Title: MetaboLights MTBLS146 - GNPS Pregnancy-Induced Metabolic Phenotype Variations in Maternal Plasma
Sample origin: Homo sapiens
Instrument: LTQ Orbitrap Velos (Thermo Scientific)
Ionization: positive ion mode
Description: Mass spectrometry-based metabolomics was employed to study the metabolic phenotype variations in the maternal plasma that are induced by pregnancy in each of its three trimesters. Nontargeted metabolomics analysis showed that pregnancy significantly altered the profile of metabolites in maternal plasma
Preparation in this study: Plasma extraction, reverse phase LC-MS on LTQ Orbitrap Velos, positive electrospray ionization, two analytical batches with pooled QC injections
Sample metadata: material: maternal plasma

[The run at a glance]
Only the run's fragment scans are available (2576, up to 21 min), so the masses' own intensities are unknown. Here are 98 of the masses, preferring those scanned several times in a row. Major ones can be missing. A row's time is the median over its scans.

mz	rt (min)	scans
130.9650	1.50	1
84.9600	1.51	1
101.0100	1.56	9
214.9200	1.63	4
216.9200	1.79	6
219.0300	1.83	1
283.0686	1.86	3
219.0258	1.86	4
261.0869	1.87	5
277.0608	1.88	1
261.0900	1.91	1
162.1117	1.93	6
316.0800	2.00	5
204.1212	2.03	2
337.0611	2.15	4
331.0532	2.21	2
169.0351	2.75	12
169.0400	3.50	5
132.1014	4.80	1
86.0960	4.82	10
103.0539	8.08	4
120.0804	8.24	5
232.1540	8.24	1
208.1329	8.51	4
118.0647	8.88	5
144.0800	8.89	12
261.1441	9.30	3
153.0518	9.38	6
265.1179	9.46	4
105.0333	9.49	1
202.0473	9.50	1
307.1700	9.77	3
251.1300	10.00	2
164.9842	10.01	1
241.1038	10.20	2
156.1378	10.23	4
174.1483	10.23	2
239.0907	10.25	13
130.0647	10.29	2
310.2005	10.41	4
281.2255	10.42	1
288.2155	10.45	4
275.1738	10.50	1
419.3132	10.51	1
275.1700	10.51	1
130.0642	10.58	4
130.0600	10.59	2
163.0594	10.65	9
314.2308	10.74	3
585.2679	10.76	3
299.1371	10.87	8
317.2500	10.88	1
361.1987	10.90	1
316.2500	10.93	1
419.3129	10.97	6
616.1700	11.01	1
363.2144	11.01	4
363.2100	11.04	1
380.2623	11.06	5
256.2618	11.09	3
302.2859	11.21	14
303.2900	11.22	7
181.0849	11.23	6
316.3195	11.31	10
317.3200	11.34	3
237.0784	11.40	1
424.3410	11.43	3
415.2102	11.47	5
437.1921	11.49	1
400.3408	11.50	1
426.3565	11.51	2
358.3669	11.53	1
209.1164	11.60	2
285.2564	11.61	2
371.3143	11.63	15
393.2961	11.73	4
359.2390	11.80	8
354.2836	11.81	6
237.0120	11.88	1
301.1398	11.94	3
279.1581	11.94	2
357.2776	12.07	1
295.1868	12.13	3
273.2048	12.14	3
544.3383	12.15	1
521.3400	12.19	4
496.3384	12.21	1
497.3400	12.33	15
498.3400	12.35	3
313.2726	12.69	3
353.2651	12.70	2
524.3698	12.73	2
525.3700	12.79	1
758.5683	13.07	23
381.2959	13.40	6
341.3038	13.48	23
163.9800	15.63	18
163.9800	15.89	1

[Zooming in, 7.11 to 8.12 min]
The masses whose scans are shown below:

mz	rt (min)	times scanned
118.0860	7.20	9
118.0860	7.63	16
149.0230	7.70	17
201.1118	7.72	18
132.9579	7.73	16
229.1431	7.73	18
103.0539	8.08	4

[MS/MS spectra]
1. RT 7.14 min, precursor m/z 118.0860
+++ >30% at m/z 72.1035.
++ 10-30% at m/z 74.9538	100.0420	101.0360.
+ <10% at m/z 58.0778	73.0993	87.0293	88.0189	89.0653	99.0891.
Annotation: Best ion formula, uncertain: C5H12NO2+. A better scan would help confirm this. Much of the strong signal is not assigned to this ion.

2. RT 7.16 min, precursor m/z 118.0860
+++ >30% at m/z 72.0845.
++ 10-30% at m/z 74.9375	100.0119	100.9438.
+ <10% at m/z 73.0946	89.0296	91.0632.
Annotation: Best ion formula, uncertain: C5H12NO2+. Much of the strong signal is not assigned to this ion.

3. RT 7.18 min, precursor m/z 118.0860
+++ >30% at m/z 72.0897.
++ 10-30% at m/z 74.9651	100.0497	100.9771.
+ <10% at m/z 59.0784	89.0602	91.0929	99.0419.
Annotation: Best ion formula, uncertain: C5H12NO2+. Much of the strong signal is not assigned to this ion.

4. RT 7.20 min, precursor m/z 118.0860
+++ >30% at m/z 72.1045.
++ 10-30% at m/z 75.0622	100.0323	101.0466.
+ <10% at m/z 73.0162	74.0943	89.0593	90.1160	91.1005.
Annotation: Best ion formula, uncertain: C5H12NO2+. Much of the strong signal is not assigned to this ion.

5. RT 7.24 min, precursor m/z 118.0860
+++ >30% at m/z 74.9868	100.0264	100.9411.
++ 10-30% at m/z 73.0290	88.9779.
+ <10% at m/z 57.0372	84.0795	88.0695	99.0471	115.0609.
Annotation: Best ion formula, uncertain: C5H12NO2+. A better scan would help confirm this. Much of the strong signal is not assigned to this ion.

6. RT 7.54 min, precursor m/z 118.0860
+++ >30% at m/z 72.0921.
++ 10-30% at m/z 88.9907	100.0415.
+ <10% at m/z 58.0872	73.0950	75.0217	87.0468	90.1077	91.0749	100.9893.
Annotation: Best ion formula, uncertain: C5H12NO2+. A better scan would help confirm this.

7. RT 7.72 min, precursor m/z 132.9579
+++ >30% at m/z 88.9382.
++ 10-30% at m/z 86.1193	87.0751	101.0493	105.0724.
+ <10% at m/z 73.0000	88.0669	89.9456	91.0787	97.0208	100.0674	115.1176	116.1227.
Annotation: Likely inorganic or metal-containing ion. A better scan would help confirm this.

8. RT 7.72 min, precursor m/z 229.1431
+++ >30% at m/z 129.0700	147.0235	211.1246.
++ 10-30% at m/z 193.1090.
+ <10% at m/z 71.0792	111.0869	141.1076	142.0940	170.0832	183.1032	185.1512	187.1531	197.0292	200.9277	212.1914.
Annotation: Best ion formula, uncertain: C12H21O4+. A better scan would help confirm this. Much of the strong signal is not assigned to this ion.

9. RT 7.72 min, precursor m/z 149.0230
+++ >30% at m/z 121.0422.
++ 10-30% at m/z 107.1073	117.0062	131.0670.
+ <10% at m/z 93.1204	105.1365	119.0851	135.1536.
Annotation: Best ion formula, uncertain: C8H5O3+. A better scan would help confirm this. Much of the strong signal is not assigned to this ion.

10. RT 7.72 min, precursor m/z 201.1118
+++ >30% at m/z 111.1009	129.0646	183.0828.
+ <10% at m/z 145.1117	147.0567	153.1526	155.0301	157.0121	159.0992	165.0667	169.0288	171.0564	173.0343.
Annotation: Best ion formula, uncertain: C10H17O4+. A better scan would help confirm this. Much of the strong signal is not assigned to this ion.

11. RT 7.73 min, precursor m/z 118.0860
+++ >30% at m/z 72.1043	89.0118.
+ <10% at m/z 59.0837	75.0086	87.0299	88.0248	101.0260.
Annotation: Ion formula C5H12NO2+; adduct and structure open. Much of the strong signal is not assigned to this ion.

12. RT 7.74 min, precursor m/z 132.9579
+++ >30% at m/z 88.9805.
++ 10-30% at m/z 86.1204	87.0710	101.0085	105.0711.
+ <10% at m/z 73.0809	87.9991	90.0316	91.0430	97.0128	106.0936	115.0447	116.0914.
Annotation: Likely inorganic or metal-containing ion. A better scan would help confirm this.

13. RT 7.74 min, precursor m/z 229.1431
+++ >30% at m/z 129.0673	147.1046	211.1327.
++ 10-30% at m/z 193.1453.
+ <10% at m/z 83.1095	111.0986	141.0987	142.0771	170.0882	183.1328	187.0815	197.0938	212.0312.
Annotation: Best ion formula, uncertain: C12H21O4+. A better scan would help confirm this.

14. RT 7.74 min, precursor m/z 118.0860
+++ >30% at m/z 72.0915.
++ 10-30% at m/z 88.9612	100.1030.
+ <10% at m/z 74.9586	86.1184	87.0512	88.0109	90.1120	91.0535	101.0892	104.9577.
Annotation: Ion formula C5H12NO2+; adduct and structure open. Much of the strong signal is not assigned to this ion.

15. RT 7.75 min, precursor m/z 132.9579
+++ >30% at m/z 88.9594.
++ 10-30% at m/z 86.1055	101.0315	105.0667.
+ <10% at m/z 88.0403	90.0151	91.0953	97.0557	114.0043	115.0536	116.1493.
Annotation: Likely inorganic or metal-containing ion. A better scan would help confirm this.

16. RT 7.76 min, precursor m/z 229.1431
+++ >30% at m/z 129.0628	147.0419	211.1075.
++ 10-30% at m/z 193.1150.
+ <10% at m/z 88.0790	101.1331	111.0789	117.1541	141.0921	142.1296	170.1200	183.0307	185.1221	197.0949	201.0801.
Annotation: Best ion formula, uncertain: C12H21O4+. A better scan would help confirm this. Much of the strong signal is not assigned to this ion.

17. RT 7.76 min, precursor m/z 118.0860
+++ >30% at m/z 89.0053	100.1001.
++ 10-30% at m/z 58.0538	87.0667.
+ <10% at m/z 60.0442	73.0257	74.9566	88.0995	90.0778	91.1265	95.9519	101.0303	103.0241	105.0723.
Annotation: Best ion formula, uncertain: C5H12NO2+. A better scan would help confirm this. Much of the strong signal is not assigned to this ion.

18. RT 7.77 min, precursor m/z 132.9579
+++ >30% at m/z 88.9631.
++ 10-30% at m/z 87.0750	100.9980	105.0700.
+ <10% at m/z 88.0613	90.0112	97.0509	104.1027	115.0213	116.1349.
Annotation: Likely inorganic or metal-containing ion. A better scan would help confirm this.

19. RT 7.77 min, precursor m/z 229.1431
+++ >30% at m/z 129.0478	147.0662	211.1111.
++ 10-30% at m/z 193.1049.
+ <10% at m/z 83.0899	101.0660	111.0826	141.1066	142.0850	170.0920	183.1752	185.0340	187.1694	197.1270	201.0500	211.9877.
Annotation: Ion formula C12H21O4+; adduct and structure open. A better scan would help confirm this. Much of the strong signal is not assigned to this ion.

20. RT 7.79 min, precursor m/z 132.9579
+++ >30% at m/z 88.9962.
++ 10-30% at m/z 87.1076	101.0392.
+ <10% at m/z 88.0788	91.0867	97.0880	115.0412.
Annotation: Likely inorganic or metal-containing ion. A better scan would help confirm this.

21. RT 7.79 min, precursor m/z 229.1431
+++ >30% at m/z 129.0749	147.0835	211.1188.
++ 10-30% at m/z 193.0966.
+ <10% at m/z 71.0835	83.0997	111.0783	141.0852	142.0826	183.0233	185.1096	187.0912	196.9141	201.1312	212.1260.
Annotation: Ion formula C12H21O4+; adduct and structure open. A better scan would help confirm this. Much of the strong signal is not assigned to this ion.

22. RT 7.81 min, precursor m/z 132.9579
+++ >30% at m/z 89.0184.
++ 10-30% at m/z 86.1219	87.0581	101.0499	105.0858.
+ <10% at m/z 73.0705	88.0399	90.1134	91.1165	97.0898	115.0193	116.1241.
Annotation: Likely inorganic or metal-containing ion. A better scan would help confirm this.

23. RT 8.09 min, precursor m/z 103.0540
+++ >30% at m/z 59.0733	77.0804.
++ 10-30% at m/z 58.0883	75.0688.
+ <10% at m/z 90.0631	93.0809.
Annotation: Best ion formula, uncertain: C8H7+. This ion alone may not settle the call. Much of the strong signal is not assigned to this ion.

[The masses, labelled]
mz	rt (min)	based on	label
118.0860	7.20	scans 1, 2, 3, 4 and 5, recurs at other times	tentatively C5H12NO2+ (the spectrum may be mixed) (perhaps background, or a peak's tail)
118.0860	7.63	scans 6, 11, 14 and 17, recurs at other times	tentatively C5H12NO2+ (perhaps background, or a peak's tail)
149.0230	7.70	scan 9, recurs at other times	tentatively C8H5O3+ (the spectrum may be mixed) (perhaps background, or a peak's tail)
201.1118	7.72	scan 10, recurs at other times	tentatively C10H17O4+ (the spectrum may be mixed) (perhaps background, or a peak's tail)
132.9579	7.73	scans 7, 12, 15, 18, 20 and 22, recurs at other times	probably an inorganic or metal-containing ion (perhaps background, or a peak's tail)
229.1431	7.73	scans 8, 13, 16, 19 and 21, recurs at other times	tentatively C12H21O4+ (the spectrum may be mixed) (perhaps background, or a peak's tail)
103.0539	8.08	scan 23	tentatively C8H7+ (the spectrum may be mixed)